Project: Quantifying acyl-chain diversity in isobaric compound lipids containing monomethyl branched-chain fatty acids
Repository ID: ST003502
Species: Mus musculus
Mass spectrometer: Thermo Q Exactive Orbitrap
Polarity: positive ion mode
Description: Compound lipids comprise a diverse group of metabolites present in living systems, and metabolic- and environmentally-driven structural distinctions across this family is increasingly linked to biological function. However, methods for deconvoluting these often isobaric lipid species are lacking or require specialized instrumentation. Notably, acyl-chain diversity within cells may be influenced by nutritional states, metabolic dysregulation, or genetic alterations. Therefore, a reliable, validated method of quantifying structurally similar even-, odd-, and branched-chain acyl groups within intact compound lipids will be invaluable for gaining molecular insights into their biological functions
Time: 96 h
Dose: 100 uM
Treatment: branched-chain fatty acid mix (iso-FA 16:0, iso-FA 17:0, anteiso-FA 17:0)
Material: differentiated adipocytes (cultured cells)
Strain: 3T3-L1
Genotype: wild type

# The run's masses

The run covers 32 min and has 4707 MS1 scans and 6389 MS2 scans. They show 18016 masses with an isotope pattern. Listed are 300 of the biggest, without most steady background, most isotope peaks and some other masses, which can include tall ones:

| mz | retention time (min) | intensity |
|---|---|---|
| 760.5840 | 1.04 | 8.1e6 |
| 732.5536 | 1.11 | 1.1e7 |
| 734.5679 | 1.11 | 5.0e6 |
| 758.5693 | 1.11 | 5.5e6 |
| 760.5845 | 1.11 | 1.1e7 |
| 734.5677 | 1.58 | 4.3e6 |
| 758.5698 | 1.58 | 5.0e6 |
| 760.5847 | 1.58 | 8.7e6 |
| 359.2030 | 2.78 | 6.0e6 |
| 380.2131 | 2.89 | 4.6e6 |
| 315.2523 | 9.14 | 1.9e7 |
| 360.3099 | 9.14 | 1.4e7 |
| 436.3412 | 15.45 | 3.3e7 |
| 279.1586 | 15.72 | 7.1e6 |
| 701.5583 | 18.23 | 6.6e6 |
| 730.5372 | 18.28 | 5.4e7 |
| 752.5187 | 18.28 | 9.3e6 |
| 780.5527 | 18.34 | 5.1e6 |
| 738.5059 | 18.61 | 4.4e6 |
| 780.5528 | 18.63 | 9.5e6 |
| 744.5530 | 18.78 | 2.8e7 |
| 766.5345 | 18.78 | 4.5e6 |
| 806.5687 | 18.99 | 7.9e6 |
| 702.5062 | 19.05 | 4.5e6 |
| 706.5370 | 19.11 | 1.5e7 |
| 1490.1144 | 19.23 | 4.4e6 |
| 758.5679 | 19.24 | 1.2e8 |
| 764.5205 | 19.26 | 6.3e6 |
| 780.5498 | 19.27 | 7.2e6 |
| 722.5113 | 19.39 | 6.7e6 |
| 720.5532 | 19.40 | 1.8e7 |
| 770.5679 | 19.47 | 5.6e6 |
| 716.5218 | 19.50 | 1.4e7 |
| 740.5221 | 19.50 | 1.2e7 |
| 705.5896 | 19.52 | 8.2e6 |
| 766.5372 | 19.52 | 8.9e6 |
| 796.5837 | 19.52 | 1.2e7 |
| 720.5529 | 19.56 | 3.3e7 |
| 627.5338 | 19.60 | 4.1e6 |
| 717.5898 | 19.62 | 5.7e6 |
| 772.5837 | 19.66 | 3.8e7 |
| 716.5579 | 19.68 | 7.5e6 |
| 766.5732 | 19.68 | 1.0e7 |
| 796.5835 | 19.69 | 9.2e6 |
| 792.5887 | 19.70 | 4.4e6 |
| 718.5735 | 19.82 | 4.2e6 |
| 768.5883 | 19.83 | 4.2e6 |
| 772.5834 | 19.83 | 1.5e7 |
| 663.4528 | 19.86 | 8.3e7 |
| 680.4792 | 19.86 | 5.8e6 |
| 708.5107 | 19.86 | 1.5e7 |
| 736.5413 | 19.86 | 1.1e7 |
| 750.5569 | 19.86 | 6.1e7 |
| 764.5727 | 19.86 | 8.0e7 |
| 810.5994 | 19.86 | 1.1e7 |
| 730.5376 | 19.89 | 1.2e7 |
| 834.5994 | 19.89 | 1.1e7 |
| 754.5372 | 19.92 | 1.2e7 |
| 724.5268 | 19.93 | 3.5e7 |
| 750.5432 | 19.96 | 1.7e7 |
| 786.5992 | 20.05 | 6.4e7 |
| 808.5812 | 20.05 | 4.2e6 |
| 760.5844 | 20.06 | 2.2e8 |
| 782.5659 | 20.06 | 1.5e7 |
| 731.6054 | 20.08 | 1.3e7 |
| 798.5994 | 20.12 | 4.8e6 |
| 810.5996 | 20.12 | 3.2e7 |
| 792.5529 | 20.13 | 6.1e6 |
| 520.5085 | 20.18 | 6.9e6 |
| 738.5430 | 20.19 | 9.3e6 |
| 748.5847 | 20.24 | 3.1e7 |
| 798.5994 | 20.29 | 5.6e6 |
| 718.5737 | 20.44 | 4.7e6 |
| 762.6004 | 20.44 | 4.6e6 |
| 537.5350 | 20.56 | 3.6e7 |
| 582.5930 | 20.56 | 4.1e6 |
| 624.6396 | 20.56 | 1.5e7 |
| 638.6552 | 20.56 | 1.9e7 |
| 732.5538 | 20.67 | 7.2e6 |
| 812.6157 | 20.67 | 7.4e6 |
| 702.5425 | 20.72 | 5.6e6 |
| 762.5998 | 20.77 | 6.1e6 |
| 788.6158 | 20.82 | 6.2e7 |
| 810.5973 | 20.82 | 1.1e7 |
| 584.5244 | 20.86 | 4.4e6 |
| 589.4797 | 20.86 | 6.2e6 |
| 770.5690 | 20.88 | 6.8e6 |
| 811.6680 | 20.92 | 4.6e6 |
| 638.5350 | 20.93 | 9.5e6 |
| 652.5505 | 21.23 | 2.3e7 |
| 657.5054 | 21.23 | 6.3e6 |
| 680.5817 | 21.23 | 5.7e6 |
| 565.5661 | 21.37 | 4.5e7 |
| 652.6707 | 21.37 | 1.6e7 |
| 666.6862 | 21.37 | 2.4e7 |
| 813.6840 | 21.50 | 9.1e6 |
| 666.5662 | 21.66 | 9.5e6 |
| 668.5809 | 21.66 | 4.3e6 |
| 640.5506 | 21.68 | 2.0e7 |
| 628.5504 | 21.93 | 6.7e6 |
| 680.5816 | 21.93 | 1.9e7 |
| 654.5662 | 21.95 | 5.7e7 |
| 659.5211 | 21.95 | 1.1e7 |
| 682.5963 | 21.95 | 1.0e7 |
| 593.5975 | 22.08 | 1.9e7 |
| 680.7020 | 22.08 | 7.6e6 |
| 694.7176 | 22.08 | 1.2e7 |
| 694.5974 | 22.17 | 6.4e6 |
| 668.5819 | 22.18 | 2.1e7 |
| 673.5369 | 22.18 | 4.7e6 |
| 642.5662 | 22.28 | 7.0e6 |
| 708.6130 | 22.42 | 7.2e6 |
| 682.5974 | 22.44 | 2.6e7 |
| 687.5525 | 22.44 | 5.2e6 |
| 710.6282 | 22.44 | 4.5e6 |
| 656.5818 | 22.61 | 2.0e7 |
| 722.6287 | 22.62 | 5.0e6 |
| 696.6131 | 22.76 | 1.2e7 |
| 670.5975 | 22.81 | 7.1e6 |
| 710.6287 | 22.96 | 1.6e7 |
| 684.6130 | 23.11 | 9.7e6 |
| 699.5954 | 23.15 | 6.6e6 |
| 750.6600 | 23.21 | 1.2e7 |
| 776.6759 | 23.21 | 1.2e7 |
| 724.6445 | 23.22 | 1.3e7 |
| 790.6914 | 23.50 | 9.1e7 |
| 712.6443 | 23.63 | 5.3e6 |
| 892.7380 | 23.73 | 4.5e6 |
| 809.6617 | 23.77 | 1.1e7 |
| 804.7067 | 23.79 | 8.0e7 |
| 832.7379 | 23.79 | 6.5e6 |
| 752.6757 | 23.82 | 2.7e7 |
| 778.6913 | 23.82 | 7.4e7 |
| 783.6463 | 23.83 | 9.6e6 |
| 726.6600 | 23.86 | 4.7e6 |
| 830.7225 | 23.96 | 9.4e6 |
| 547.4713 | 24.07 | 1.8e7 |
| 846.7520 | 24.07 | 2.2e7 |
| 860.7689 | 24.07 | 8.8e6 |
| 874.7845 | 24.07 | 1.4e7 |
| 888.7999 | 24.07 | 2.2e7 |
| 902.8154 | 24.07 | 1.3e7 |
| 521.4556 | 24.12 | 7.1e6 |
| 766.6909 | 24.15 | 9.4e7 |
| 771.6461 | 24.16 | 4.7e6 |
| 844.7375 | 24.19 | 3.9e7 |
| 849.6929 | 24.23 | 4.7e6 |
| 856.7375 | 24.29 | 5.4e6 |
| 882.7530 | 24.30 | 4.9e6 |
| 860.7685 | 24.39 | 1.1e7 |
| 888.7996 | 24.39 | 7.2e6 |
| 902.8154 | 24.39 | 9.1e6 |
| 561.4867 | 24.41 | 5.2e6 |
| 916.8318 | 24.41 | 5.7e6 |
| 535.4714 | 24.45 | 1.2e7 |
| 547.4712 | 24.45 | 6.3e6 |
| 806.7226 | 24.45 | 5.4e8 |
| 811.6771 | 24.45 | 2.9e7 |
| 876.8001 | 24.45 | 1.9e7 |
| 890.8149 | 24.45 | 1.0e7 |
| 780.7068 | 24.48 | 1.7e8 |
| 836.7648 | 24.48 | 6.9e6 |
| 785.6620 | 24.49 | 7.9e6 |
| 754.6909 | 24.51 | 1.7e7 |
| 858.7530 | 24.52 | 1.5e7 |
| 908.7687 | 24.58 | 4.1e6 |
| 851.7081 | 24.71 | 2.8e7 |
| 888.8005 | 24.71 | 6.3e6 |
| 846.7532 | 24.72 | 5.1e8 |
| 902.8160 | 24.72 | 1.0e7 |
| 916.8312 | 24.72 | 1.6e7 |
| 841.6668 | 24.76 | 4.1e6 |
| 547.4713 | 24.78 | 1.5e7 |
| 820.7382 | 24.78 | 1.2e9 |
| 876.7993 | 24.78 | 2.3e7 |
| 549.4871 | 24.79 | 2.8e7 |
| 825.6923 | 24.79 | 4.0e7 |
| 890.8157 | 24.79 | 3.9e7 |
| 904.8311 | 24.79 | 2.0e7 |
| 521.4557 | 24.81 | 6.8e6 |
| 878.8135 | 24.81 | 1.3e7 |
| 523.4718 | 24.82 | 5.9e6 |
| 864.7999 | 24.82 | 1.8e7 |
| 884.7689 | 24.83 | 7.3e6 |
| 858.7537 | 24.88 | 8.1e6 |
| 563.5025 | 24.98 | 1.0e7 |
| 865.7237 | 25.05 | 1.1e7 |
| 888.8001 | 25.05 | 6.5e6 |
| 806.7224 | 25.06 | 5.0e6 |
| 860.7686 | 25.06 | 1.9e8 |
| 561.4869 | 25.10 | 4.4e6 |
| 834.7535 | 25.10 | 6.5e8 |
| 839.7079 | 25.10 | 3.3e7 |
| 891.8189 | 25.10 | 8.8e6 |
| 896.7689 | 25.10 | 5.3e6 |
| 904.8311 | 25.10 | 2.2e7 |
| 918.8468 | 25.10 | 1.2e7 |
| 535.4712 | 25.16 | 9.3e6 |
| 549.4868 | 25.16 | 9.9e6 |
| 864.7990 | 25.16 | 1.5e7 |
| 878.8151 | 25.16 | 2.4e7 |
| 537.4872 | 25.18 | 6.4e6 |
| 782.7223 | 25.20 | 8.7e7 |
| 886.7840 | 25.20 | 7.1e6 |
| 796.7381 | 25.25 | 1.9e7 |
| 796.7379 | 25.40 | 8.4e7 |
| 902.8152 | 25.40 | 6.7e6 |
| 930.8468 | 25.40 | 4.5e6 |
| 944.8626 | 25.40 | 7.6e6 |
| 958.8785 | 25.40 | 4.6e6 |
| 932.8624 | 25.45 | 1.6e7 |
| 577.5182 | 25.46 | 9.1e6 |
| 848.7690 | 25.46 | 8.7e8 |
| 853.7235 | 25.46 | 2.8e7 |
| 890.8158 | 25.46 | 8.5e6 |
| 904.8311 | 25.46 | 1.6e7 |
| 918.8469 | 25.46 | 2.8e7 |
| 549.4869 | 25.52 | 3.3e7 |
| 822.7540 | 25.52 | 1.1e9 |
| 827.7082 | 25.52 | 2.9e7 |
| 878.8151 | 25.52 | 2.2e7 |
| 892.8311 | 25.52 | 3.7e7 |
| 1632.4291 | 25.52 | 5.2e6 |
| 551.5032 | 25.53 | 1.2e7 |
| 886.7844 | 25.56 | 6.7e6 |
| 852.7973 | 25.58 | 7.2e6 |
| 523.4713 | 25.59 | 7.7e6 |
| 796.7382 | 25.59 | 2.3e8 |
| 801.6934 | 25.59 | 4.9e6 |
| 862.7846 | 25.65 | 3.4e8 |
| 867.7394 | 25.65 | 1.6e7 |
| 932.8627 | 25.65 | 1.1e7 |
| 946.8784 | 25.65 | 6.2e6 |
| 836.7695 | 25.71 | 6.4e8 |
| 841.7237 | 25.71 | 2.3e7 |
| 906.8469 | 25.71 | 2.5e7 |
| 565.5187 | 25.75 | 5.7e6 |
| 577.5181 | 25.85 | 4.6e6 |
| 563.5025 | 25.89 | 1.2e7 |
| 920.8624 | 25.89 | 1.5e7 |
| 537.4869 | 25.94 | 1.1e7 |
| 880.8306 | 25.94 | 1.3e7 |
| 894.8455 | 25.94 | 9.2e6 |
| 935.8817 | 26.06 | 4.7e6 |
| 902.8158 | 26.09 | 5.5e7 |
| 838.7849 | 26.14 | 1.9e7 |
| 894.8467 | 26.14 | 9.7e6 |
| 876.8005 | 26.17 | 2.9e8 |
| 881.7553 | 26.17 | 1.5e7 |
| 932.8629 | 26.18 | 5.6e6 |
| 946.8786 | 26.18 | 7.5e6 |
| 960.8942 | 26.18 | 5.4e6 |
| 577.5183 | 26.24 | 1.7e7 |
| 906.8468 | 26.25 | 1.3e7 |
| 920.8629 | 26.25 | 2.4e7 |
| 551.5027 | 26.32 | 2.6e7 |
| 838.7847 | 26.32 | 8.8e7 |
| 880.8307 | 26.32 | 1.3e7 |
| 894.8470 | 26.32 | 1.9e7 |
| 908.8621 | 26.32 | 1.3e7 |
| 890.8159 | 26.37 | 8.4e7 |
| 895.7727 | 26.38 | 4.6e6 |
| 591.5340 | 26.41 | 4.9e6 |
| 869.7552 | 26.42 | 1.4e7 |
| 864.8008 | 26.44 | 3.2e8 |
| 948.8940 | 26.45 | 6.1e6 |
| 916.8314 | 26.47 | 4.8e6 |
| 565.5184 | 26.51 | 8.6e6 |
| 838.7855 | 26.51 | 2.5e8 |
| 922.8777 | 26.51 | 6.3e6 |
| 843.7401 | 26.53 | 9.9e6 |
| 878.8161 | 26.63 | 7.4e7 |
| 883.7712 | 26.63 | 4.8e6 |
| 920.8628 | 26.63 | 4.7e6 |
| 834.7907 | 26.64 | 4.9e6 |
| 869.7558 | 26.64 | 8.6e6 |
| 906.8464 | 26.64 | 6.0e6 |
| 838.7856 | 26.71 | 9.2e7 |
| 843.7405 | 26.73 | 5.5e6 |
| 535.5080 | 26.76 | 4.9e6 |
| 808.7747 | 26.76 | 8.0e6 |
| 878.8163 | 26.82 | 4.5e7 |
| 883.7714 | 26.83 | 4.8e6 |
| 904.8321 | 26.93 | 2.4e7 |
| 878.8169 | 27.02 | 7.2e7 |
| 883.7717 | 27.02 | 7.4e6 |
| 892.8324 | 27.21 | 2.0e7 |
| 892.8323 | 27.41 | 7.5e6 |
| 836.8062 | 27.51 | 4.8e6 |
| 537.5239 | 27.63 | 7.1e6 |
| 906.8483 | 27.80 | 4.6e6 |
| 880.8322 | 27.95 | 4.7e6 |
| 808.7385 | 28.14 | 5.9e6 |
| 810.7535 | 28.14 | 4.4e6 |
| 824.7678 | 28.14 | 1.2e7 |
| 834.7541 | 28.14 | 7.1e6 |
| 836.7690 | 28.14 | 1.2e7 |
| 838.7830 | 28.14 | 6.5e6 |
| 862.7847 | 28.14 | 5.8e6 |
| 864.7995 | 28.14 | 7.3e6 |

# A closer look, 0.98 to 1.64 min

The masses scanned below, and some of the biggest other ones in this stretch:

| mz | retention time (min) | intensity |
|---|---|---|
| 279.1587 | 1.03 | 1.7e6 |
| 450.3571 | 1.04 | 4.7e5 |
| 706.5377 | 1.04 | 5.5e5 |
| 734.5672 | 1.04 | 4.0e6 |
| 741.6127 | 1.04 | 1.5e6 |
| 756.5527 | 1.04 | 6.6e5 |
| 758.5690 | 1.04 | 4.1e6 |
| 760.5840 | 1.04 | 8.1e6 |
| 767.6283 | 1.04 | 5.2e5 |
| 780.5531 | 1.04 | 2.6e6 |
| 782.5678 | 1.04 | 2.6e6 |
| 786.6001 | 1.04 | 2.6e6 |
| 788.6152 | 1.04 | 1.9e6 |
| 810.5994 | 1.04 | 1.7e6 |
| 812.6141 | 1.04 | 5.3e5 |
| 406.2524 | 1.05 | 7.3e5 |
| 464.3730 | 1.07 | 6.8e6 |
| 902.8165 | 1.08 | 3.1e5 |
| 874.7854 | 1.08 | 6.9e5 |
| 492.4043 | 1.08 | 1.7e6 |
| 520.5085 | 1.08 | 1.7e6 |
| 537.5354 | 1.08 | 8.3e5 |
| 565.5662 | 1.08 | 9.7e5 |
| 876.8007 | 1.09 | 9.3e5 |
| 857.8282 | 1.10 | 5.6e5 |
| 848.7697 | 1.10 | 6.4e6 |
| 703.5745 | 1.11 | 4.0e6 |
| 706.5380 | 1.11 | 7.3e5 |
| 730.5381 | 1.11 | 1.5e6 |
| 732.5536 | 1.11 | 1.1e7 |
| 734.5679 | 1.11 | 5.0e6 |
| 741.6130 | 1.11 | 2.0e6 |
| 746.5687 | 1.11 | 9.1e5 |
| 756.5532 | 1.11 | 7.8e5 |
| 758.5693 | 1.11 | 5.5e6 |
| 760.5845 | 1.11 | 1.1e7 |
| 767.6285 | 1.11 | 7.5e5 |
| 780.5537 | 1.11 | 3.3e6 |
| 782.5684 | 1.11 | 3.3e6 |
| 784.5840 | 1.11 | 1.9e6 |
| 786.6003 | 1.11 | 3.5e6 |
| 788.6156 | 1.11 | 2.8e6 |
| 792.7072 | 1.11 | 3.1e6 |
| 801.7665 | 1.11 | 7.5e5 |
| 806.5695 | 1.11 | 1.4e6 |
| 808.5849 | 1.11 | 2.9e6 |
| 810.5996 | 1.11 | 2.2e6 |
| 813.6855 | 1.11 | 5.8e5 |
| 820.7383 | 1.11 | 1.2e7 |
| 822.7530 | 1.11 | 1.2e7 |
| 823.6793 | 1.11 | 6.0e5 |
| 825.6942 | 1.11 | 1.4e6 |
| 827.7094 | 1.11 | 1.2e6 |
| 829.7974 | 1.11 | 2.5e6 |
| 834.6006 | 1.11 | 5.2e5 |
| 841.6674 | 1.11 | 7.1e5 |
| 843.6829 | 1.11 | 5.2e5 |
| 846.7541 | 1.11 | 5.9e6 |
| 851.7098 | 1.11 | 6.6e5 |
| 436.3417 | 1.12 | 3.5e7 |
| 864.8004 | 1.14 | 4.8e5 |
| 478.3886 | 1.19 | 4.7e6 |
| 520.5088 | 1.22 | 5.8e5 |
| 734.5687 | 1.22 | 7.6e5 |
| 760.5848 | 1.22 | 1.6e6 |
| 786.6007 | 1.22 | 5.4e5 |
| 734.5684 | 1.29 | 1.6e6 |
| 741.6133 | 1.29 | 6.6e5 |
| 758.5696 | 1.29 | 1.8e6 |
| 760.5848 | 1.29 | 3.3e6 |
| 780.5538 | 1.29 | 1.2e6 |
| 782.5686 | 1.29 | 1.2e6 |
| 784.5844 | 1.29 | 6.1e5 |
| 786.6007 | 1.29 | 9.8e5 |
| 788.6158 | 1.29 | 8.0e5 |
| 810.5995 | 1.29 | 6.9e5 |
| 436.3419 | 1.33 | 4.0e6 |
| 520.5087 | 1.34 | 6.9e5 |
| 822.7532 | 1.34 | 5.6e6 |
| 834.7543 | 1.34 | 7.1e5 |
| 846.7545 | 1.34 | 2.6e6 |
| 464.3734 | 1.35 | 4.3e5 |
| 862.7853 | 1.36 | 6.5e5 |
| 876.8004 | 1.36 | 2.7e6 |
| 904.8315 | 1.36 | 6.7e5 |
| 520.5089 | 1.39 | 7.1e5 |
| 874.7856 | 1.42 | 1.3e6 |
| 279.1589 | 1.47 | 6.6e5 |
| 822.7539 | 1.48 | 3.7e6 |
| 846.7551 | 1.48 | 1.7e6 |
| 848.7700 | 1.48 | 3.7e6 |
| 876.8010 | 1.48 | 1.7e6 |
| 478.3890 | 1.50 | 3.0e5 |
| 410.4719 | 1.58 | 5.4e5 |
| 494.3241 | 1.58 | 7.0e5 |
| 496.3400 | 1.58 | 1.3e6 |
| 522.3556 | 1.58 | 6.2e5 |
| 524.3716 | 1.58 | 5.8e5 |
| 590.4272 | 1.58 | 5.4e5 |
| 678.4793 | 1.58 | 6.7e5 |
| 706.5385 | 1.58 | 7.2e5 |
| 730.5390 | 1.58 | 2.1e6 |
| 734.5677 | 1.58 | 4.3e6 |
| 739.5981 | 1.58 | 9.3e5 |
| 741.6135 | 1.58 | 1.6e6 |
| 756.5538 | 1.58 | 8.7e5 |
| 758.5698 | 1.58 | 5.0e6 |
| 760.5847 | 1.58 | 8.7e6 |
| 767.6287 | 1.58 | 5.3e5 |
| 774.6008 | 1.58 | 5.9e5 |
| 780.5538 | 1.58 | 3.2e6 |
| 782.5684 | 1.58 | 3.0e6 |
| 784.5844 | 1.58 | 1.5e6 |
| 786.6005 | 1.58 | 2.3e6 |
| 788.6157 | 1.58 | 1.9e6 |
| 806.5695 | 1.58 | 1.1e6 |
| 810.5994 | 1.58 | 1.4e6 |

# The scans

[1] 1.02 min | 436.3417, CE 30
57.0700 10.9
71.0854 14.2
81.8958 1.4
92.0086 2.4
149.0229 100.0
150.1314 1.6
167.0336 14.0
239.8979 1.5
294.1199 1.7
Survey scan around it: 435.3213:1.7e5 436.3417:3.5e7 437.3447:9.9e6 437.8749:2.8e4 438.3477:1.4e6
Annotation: C26H46NO4+; most likely C26H42O4 as [M+NH4]+. No structure assigned. (p = 0.93). Likely class: Benzene and substituted derivatives.
Peak formulas, by exact mass:
m/z 57.0700 C4H9+
m/z 71.0854 C5H11+
m/z 149.0229 C8H5O3+
m/z 167.0336 C8H7O4+
Candidates for C26H42O4 [M+NH4]+, with the chance of each:
Dinonyl phthalate, CCCCCCCCCOC(=O)c1ccccc1C(=O)OCCCCCCCCC, p=0.11
Octyl decyl phthalate, CCCCCCCCCCOC(=O)c1ccccc1C(=O)OCCCCCCCC, p=0.05
1-O-heptyl 2-O-undecyl benzene-1,2-dicarboxylate, CCCCCCCCCCCOC(=O)c1ccccc1C(=O)OCCCCCCC, p=0.04
bis(2-ethylheptyl) benzene-1,2-dicarboxylate, CCCCCC(CC)COC(=O)c1ccccc1C(=O)OCC(CC)CCCCC, p=0.03
something else, p=0.77

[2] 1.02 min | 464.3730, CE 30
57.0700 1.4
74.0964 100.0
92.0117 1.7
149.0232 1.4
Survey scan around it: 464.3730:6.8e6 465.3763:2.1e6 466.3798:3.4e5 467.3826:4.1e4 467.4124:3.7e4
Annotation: Ion formula probably C28H50NO4+. (p = 0.78).
Peak formulas, by exact mass:
m/z 74.0964 C4H12N+

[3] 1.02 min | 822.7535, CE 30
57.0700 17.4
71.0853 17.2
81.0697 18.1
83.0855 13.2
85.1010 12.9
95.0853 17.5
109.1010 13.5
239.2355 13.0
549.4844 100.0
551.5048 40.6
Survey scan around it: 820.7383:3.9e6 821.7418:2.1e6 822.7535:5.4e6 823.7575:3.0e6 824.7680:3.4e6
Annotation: [M+NH4]+ of TG 48:1, C51H96O6 (rule-based lipid annotation).
Peak formulas, by exact mass:
m/z 57.0700 C4H9+
m/z 71.0853 C5H11+
m/z 81.0697 C6H9+
m/z 83.0855 C6H11+
m/z 85.1010 C6H13+
m/z 95.0853 C7H11+
m/z 109.1010 C8H13+
m/z 239.2355 C16H31O+

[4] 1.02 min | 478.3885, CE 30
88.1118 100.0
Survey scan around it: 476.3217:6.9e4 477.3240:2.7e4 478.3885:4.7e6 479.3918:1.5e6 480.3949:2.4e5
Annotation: Ion formula probably C29H52NO4+. (p = 0.82). Likely class: Steroids and steroid derivatives. This scan alone may not settle the call.
Peak formulas, by exact mass:
m/z 88.1118 C5H14N+

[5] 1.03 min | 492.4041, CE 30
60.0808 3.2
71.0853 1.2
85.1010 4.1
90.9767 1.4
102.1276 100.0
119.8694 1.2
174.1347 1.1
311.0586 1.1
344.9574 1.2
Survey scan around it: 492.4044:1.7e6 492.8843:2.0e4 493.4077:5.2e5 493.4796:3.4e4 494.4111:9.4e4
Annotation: Ion formula probably C30H54NO4+. (p = 0.81).
Peak formulas, by exact mass:
m/z 85.1010 C6H13+

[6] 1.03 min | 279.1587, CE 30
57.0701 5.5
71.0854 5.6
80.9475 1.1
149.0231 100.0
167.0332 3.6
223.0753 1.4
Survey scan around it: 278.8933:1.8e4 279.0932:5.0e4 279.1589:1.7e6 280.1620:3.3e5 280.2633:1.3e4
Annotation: Tentatively MEHP, CCCCC(CC)COC(=O)c1ccccc1C(=O)O (C16H22O4, [M+H]+). (p = 0.66). Likely class: Benzene and substituted derivatives.
Peak formulas, by exact mass:
m/z 57.0701 C4H9+
m/z 71.0854 C5H11+
m/z 149.0231 C8H5O3+ (loss of C8H18O)
Candidates for C16H22O4 [M+H]+, with the chance of each:
MEHP, CCCCC(CC)COC(=O)c1ccccc1C(=O)O, p=0.66
Octyl hydrogen phthalate, CCCCCCCCOC(=O)c1ccccc1C(=O)O, p=0.04
something else, p=0.30

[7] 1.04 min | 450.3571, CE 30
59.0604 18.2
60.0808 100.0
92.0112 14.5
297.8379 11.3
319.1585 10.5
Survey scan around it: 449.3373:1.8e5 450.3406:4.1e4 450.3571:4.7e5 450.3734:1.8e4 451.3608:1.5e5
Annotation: Ion formula probably C27H48NO4+. (p = 0.71).
Peak formulas, by exact mass:
m/z 60.0808 C3H10N+

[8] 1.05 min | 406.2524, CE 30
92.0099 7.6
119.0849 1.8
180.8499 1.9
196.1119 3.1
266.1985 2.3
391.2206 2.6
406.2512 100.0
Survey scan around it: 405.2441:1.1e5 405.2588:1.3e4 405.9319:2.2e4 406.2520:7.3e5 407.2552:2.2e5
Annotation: The ion is C30H32N+. This scan alone may not settle the call.

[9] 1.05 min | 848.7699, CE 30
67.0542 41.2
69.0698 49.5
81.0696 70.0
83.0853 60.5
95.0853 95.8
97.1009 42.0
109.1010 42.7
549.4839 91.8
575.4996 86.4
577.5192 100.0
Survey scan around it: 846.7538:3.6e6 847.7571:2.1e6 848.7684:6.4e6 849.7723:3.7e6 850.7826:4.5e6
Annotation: [M+NH4]+ of TG 50:2, C53H98O6 (rule-based lipid annotation).
Peak formulas, by exact mass:
m/z 67.0542 C5H7+
m/z 69.0698 C5H9+
m/z 81.0696 C6H9+
m/z 83.0853 C6H11+
m/z 95.0853 C7H11+
m/z 97.1009 C7H13+
m/z 109.1010 C8H13+
m/z 577.5192 C37H69O4+

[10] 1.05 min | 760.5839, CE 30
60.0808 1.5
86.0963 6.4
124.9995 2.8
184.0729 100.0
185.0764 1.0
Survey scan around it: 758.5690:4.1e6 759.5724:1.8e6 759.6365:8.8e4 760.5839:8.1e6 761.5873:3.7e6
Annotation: phosphatidylcholine; PC 34:1; C42H82NO8P; [M+H]+.
Peak formulas, by exact mass:
m/z 86.0963 C5H12N+
m/z 184.0729 C5H15NO4P+

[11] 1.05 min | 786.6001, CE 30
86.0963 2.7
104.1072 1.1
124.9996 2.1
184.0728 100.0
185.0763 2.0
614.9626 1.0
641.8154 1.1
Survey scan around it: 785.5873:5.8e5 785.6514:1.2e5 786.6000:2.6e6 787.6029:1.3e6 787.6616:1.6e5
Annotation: Level 3: PC 36:2 | C44H84NO8P | [M+H]+.
Peak formulas, by exact mass:
m/z 184.0728 C5H15NO4P+

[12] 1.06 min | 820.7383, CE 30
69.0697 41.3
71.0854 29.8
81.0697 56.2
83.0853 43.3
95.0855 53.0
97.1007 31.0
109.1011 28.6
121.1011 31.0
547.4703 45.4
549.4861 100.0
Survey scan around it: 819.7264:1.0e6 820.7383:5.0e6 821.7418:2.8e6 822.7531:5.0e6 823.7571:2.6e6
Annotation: Lipid: TG 48:2 (C51H94O6, [M+NH4]+).
Peak formulas, by exact mass:
m/z 69.0697 C5H9+
m/z 71.0854 C5H11+
m/z 81.0697 C6H9+
m/z 83.0853 C6H11+
m/z 95.0855 C7H11+
m/z 97.1007 C7H13+
m/z 109.1011 C8H13+
m/z 121.1011 C9H13+
m/z 547.4703 C35H63O4+
m/z 549.4861 C35H65O4+

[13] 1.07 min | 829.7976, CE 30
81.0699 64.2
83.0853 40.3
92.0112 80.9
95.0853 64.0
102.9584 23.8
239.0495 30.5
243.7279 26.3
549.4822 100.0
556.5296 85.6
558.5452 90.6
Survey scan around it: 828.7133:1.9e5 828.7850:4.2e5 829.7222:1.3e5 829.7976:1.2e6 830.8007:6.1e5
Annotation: Low-mass fragments fit 95.0853 C7H11+, 83.0853 C6H11+, 81.0699 C6H9+. Formula: undetermined. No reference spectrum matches.

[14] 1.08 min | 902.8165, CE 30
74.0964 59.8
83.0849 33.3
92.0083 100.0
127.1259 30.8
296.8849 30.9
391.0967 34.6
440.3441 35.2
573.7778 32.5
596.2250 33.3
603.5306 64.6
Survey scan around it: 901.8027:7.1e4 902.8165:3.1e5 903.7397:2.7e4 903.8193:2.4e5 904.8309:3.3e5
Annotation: Ion formula probably C57H108NO6+.

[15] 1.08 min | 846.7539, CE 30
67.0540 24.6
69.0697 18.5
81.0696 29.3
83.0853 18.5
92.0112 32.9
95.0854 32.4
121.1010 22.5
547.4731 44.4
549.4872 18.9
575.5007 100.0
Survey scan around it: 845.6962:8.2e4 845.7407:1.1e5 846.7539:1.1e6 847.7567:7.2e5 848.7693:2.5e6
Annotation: [M+NH4]+ of TG 50:3, C53H96O6 (rule-based lipid annotation).
Peak formulas, by exact mass:
m/z 67.0540 C5H7+
m/z 69.0697 C5H9+
m/z 81.0696 C6H9+
m/z 83.0853 C6H11+
m/z 95.0854 C7H11+
m/z 121.1010 C9H13+
m/z 549.4872 C35H65O4+
m/z 575.5007 C37H67O4+

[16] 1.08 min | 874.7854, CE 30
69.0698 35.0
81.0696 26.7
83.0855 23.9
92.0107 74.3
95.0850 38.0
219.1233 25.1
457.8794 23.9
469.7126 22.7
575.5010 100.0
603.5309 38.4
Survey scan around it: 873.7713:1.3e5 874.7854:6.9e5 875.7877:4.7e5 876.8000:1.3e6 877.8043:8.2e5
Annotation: triacylglycerol; TG 52:3; C55H100O6; [M+NH4]+.
Peak formulas, by exact mass:
m/z 69.0698 C5H9+
m/z 81.0696 C6H9+
m/z 83.0855 C6H11+
m/z 95.0850 C7H11+
m/z 575.5010 C37H67O4+

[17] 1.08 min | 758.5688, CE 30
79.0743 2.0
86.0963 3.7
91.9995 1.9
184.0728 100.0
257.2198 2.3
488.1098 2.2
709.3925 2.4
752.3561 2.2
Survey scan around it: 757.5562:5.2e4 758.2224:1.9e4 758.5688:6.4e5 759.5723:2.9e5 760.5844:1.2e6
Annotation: Level 3: PC 34:2 | C42H80NO8P | [M+H]+.
Peak formulas, by exact mass:
m/z 184.0728 C5H15NO4P+

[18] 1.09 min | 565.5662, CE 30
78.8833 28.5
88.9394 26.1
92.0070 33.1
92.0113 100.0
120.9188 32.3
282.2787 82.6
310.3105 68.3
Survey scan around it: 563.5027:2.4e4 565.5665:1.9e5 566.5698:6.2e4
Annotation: The ion is C36H73N2O2+. This scan alone may not settle the call. Some main peaks are unassigned, so the spectrum may be mixed.

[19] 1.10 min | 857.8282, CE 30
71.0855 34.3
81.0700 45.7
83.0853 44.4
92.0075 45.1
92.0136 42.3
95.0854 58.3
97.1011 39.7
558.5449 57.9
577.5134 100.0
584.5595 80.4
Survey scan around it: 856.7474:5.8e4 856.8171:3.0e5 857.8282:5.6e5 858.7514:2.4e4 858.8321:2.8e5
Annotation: Low-mass fragments fit 97.1011 C7H13+, 95.0854 C7H11+, 83.0853 C6H11+, 81.0700 C6H9+, 71.0855 C5H11+. Formula: undetermined. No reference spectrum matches.

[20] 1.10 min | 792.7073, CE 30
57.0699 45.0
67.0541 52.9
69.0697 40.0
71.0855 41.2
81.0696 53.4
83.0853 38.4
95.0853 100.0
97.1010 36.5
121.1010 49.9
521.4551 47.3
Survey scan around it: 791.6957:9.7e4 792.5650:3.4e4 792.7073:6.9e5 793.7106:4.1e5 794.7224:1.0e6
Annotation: Low-mass fragments fit 121.1010 C9H13+, 97.1010 C7H13+, 95.0853 C7H11+, 83.0853 C6H11+, 81.0696 C6H9+, 71.0855 C5H11+, 69.0697 C5H9+, 67.0541 C5H7+, 57.0699 C4H9+. Formula: undetermined. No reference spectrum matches. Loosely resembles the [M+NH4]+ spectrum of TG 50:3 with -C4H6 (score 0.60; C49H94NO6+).

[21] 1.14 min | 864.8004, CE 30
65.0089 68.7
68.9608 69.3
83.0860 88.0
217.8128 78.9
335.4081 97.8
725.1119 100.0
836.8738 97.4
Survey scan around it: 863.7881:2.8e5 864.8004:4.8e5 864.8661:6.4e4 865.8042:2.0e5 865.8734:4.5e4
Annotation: Ion formula probably C54H106NO6+. Some main peaks are unassigned, so the spectrum may be mixed.

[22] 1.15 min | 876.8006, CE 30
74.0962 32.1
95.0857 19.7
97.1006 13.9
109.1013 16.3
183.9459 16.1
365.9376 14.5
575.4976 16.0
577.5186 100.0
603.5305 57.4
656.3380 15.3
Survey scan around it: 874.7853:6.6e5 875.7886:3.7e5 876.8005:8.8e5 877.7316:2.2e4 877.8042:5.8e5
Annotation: The ion is C55H106NO6+. (p = 0.99). Likely class: Glycerolipids.
Peak formulas, by exact mass:
m/z 95.0857 C7H11+
m/z 97.1006 C7H13+
m/z 109.1013 C8H13+
m/z 577.5186 C37H69O4+

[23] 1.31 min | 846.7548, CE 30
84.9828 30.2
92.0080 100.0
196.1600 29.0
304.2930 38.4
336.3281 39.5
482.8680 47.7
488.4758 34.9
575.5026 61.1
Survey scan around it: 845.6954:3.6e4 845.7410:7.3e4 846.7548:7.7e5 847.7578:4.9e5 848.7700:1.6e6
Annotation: The ion is C53H100NO6+. This scan alone may not settle the call. Some main peaks are unassigned, so the spectrum may be mixed.

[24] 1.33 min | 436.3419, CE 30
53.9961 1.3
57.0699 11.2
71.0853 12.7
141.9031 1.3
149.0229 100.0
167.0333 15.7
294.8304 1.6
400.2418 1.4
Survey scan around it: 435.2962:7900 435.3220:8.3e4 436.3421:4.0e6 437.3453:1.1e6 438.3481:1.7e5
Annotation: C26H46NO4+; most likely C26H42O4 as [M+NH4]+. No structure assigned. (p = 0.93). Likely class: Benzene and substituted derivatives.
Peak formulas, by exact mass:
m/z 57.0699 C4H9+
m/z 71.0853 C5H11+
m/z 149.0229 C8H5O3+
m/z 167.0333 C8H7O4+
Candidates for C26H42O4 [M+NH4]+, with the chance of each:
Dinonyl phthalate, CCCCCCCCCOC(=O)c1ccccc1C(=O)OCCCCCCCCC, p=0.11
Octyl decyl phthalate, CCCCCCCCCCOC(=O)c1ccccc1C(=O)OCCCCCCCC, p=0.05
1-O-heptyl 2-O-undecyl benzene-1,2-dicarboxylate, CCCCCCCCCCCOC(=O)c1ccccc1C(=O)OCCCCCCC, p=0.04
bis(2-ethylheptyl) benzene-1,2-dicarboxylate, CCCCCC(CC)COC(=O)c1ccccc1C(=O)OCC(CC)CCCCC, p=0.03
something else, p=0.77

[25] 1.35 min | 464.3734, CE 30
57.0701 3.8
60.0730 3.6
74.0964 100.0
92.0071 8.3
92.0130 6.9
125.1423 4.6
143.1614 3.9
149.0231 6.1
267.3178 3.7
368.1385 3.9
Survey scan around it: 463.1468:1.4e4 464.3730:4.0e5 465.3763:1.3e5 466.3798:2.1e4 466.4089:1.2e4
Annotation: Ion formula probably C28H50NO4+. (p = 0.67). Likely class: Steroids and steroid derivatives.
Peak formulas, by exact mass:
m/z 74.0964 C4H12N+
m/z 149.0231 C8H5O3+

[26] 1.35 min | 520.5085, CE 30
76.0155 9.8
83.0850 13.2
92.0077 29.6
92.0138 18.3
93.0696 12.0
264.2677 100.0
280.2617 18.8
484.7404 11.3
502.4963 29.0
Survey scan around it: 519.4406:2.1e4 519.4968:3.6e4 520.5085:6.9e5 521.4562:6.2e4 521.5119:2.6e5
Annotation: The ion is C34H66NO2+. (p = 1.00). Likely class: Sphingolipids.
Peak formulas, by exact mass:
m/z 83.0850 C6H11+
m/z 93.0696 C7H9+
m/z 264.2677 C18H34N+
m/z 502.4963 C34H64NO+ (loss of H2O)

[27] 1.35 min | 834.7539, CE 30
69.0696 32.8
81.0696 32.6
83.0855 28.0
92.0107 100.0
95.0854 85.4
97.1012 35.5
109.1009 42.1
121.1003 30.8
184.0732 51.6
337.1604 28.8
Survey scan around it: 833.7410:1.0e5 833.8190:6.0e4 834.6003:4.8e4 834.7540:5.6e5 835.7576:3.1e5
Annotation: Low-mass fragments fit 109.1009 C8H13+, 97.1012 C7H13+, 95.0854 C7H11+, 83.0855 C6H11+, 81.0696 C6H9+, 69.0696 C5H9+. Formula: undetermined. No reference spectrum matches.

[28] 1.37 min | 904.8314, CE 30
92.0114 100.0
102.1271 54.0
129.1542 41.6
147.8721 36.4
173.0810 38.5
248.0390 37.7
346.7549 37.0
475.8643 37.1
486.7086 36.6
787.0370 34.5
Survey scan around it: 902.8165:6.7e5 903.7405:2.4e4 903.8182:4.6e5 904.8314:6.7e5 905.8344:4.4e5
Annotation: Ion formula probably C57H110NO6+. Some main peaks are unassigned, so the spectrum may be mixed.

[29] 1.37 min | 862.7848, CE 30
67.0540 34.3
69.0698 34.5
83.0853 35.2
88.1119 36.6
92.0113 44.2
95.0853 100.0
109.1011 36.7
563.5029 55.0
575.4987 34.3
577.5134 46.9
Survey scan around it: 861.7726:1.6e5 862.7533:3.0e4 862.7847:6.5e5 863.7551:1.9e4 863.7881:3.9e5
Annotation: The ion is C54H104NO6+. (p = 1.00). Likely class: Glycerolipids.
Peak formulas, by exact mass:
m/z 67.0540 C5H7+
m/z 69.0698 C5H9+
m/z 83.0853 C6H11+
m/z 95.0853 C7H11+
m/z 109.1011 C8H13+
m/z 563.5029 C36H67O4+

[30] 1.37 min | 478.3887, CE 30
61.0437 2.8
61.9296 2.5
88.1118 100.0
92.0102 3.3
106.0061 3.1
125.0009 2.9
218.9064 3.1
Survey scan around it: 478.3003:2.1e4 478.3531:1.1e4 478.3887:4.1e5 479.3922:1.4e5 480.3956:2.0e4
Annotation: Ion formula probably C29H52NO4+. (p = 0.68). Likely class: Steroids and steroid derivatives.
Peak formulas, by exact mass:
m/z 88.1118 C5H14N+

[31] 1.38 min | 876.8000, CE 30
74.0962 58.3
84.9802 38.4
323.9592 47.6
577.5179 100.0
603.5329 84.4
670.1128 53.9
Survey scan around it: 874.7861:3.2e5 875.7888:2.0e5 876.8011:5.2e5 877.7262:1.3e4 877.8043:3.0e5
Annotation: Ion formula probably C55H106NO6+. (p = 0.90). Likely class: Glycerolipids.
Peak formulas, by exact mass:
m/z 577.5179 C37H69O4+
m/z 603.5329 C39H71O4+

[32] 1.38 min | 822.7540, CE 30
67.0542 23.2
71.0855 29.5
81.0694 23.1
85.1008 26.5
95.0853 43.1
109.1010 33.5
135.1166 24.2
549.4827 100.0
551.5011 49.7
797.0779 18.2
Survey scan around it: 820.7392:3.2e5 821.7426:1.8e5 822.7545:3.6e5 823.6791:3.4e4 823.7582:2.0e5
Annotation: The ion is C51H100NO6+. (p = 1.00). Likely class: Glycerolipids.
Peak formulas, by exact mass:
m/z 67.0542 C5H7+
m/z 71.0855 C5H11+
m/z 81.0694 C6H9+
m/z 85.1008 C6H13+
m/z 95.0853 C7H11+
m/z 109.1010 C8H13+
m/z 135.1166 C10H15+
m/z 551.5011 C35H67O4+

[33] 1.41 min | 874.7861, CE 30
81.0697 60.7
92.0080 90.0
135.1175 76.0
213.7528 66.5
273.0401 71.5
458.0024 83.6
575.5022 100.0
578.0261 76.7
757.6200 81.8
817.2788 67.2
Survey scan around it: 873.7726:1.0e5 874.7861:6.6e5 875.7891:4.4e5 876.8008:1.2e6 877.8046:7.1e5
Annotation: Ion formula probably C55H104NO6+.

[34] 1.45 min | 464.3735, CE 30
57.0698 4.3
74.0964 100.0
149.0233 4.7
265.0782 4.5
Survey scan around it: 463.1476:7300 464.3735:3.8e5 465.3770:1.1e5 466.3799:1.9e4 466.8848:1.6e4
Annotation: Ion formula probably C28H50NO4+. (p = 0.78).
Peak formulas, by exact mass:
m/z 57.0698 C4H9+
m/z 74.0964 C4H12N+
m/z 149.0233 C8H5O3+

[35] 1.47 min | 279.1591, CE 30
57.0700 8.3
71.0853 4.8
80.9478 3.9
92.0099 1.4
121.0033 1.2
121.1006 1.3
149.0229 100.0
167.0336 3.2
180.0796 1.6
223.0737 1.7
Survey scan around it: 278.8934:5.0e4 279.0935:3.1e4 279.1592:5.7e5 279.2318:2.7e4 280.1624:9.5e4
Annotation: Tentatively MEHP, CCCCC(CC)COC(=O)c1ccccc1C(=O)O (C16H22O4, [M+H]+). (p = 0.65). Likely class: Benzene and substituted derivatives.
Peak formulas, by exact mass:
m/z 57.0700 C4H9+
m/z 71.0853 C5H11+
m/z 149.0229 C8H5O3+ (loss of C8H18O)
Candidates for C16H22O4 [M+H]+, with the chance of each:
MEHP, CCCCC(CC)COC(=O)c1ccccc1C(=O)O, p=0.65
Octyl hydrogen phthalate, CCCCCCCCOC(=O)c1ccccc1C(=O)O, p=0.04
something else, p=0.31

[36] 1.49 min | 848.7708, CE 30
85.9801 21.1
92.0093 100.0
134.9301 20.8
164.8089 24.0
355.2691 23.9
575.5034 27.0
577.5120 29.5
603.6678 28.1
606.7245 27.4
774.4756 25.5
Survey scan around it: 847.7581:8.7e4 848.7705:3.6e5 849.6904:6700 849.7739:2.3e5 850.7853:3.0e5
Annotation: The ion is C53H102NO6+. This scan alone may not settle the call.

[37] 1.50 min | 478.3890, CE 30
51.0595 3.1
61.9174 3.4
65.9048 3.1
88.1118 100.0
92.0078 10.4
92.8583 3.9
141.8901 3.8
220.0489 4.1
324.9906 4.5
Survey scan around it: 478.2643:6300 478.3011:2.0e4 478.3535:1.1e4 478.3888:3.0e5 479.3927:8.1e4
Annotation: Ion formula probably C29H52NO4+. (p = 0.51). Likely class: Steroids and steroid derivatives.
Peak formulas, by exact mass:
m/z 88.1118 C5H14N+

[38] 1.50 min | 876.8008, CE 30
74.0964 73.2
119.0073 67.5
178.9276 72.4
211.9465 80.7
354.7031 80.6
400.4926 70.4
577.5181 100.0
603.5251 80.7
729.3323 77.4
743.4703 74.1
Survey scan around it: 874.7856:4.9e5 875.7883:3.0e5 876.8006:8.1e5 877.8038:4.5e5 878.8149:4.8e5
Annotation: Ion formula probably C55H106NO6+. Some main peaks are unassigned, so the spectrum may be mixed.

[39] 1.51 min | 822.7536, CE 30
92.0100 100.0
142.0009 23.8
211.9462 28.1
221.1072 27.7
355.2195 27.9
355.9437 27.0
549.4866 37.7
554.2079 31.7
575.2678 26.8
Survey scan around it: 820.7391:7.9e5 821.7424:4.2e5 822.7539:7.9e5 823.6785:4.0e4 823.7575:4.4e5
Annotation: C51H100NO6+; most likely C51H96O6 as [M+NH4]+. No structure assigned. Some main peaks are unassigned, so the spectrum may be mixed.

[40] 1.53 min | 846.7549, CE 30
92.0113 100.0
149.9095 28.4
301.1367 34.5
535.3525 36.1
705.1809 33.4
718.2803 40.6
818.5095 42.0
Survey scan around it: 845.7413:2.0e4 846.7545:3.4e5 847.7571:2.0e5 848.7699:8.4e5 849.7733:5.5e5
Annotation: Ion formula probably C53H100NO6+. This scan alone may not settle the call. Some main peaks are unassigned, so the spectrum may be mixed.

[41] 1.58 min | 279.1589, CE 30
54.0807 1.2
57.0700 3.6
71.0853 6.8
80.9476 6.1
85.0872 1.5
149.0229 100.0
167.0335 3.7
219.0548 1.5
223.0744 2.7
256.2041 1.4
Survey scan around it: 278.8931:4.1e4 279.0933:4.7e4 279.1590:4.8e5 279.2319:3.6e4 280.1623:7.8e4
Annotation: Tentatively MEHP, CCCCC(CC)COC(=O)c1ccccc1C(=O)O (C16H22O4, [M+H]+). (p = 0.65). Likely class: Benzene and substituted derivatives.
Peak formulas, by exact mass:
m/z 71.0853 C5H11+
m/z 149.0229 C8H5O3+ (loss of C8H18O)
Candidates for C16H22O4 [M+H]+, with the chance of each:
MEHP, CCCCC(CC)COC(=O)c1ccccc1C(=O)O, p=0.65
Octyl hydrogen phthalate, CCCCCCCCOC(=O)c1ccccc1C(=O)O, p=0.04
something else, p=0.31

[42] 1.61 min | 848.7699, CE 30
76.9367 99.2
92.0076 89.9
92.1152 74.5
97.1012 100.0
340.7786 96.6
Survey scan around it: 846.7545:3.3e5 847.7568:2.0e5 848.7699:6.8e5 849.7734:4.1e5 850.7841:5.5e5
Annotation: Ion formula probably C53H102NO6+. Some main peaks are unassigned, so the spectrum may be mixed.

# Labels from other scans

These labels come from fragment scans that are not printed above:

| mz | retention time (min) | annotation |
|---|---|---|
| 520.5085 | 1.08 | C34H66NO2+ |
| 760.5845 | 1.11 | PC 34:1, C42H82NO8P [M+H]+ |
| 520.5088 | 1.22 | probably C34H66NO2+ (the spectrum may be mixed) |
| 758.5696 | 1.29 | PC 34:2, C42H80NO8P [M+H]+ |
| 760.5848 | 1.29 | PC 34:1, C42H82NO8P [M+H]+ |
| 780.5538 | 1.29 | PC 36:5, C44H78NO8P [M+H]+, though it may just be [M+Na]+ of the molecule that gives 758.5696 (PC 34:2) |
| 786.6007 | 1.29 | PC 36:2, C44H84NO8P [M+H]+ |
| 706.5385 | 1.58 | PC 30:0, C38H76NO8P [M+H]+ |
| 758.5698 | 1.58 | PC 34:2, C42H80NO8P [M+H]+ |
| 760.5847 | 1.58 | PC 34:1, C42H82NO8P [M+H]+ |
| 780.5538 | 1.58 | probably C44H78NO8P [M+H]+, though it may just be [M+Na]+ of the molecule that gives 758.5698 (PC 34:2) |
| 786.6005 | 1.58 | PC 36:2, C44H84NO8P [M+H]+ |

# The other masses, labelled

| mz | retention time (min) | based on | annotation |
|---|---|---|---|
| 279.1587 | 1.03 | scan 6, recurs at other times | tentatively MEHP, C16H22O4 [M+H]+, usually a lab contaminant (perhaps background, or a peak's tail) |
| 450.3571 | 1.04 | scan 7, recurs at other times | tentatively C27H48NO4+ (perhaps background, or a peak's tail) |
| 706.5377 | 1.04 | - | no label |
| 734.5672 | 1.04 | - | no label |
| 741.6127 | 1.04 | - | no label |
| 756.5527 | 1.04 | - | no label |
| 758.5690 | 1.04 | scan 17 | PC 34:2, C42H80NO8P [M+H]+ |
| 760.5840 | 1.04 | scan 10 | PC 34:1, C42H82NO8P [M+H]+ |
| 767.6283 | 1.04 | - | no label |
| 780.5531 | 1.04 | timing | probably [M+Na]+ of the molecule that gives 758.5690 (PC 34:2) |
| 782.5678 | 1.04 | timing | probably [M+Na]+ of the molecule that gives 760.5840 (PC 34:1) |
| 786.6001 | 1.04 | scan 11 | PC 36:2, C44H84NO8P [M+H]+ |
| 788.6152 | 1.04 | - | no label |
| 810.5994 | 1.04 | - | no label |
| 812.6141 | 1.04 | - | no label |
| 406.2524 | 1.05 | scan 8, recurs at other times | probably C30H32N+ (perhaps background, or a peak's tail) |
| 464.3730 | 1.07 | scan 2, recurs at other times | tentatively C28H50NO4+ (perhaps background, or a peak's tail) |
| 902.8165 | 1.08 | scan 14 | tentatively C57H108NO6+ |
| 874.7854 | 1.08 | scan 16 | TG 52:3, C55H100O6 [M+NH4]+ |
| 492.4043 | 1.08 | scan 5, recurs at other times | tentatively C30H54NO4+ (perhaps background, or a peak's tail) |
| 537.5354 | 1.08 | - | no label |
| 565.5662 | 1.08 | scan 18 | probably C36H73N2O2+ (the spectrum may be mixed) |
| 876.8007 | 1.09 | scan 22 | C55H106NO6+ |
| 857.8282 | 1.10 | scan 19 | no label |
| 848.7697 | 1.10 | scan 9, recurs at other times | TG 50:2, C53H98O6 [M+NH4]+ (perhaps background, or a peak's tail) |
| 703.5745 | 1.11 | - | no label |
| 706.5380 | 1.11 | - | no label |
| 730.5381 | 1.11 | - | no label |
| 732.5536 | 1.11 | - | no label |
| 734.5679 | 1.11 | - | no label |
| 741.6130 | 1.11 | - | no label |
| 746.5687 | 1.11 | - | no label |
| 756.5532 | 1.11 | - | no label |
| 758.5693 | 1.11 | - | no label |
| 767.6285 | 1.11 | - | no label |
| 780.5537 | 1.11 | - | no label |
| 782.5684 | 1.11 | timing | probably [M+Na]+ of the molecule that gives 760.5845 (PC 34:1) |
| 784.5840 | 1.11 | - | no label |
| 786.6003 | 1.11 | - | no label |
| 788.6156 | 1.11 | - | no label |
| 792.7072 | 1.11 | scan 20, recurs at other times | no label (perhaps background, or a peak's tail) |
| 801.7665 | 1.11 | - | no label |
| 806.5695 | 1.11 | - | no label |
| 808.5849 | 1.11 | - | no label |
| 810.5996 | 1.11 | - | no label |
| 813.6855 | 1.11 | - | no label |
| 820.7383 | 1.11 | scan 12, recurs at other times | TG 48:2, C51H94O6 [M+NH4]+ (perhaps background, or a peak's tail) |
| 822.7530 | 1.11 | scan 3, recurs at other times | TG 48:1, C51H96O6 [M+NH4]+ (perhaps background, or a peak's tail) |
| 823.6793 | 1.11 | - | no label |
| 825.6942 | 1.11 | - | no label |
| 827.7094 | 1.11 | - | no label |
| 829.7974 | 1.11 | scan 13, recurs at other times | no label (perhaps background, or a peak's tail) |
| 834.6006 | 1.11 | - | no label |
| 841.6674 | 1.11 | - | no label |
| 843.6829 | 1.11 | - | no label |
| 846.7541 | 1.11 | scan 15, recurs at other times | TG 50:3, C53H96O6 [M+NH4]+ (perhaps background, or a peak's tail) |
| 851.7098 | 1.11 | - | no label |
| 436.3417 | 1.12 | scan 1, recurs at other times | probably C26H42O4 [M+NH4]+ (perhaps background, or a peak's tail) |
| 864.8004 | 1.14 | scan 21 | tentatively C54H106NO6+ (the spectrum may be mixed) |
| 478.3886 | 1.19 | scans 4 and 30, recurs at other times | tentatively C29H52NO4+ (perhaps background, or a peak's tail) |
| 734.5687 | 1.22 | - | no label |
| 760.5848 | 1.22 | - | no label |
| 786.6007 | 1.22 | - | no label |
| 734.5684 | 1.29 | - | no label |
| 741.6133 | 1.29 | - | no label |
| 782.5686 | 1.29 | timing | probably [M+Na]+ of the molecule that gives 760.5848 (PC 34:1) |
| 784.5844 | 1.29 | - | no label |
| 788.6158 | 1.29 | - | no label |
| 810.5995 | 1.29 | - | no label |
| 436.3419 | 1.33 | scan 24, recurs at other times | probably C26H42O4 [M+NH4]+ (perhaps background, or a peak's tail) |
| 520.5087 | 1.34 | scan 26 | C34H66NO2+ |
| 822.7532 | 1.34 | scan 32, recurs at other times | C51H100NO6+ (perhaps background, or a peak's tail) |
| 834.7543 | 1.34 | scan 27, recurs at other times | no label (perhaps background, or a peak's tail) |
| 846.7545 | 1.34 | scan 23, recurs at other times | probably C53H100NO6+ (the spectrum may be mixed) (perhaps background, or a peak's tail) |
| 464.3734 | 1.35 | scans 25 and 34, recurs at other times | tentatively C28H50NO4+ (perhaps background, or a peak's tail) |
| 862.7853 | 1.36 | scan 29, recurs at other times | C54H104NO6+ (perhaps background, or a peak's tail) |
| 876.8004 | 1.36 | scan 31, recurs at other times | tentatively C55H106NO6+ (perhaps background, or a peak's tail) |
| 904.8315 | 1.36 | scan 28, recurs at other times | tentatively C57H110NO6+ (the spectrum may be mixed) (perhaps background, or a peak's tail) |
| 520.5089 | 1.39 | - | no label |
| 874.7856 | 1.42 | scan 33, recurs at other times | tentatively C55H104NO6+ (perhaps background, or a peak's tail) |
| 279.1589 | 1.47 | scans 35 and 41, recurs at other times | tentatively MEHP, C16H22O4 [M+H]+, usually a lab contaminant (perhaps background, or a peak's tail) |
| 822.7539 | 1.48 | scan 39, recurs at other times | probably C51H96O6 [M+NH4]+ (the spectrum may be mixed) (perhaps background, or a peak's tail) |
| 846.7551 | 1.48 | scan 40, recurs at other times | tentatively C53H100NO6+ (the spectrum may be mixed) (perhaps background, or a peak's tail) |
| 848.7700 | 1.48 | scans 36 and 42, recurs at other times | probably C53H102NO6+ (perhaps background, or a peak's tail) |
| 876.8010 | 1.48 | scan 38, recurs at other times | tentatively C55H106NO6+ (the spectrum may be mixed) (perhaps background, or a peak's tail) |
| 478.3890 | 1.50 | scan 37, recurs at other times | tentatively C29H52NO4+ (perhaps background, or a peak's tail) |
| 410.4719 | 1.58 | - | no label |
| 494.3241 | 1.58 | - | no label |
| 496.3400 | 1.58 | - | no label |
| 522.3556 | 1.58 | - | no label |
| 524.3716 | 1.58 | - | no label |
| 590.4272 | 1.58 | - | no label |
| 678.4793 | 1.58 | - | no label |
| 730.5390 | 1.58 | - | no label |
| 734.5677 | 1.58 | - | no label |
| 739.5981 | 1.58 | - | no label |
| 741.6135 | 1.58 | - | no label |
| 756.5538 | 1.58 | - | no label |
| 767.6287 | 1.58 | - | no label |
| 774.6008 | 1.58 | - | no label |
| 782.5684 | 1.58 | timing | probably [M+Na]+ of the molecule that gives 760.5847 (PC 34:1) |
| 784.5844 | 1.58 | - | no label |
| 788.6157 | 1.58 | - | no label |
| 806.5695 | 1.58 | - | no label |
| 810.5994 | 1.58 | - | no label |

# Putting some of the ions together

- At 1.04 min, 2 masses probably come from one molecule, PC 34:1 (C42H82NO8P): 760.5840 [M+H]+ and 782.5678 [M+Na]+.
- At 1.04 min, 2 masses probably come from one molecule, PC 34:2 (C42H80NO8P): 758.5690 [M+H]+ and 780.5531 [M+Na]+.
- At 1.11 min, 2 masses probably come from one molecule, PC 34:1 (C42H82NO8P): 760.5845 [M+H]+ and 782.5684 [M+Na]+.
- At 1.29 min, 2 masses probably come from one molecule, PC 34:1 (C42H82NO8P): 760.5848 [M+H]+ and 782.5686 [M+Na]+.
- At 1.58 min, 2 masses probably come from one molecule, PC 34:1 (C42H82NO8P): 760.5847 [M+H]+ and 782.5684 [M+Na]+.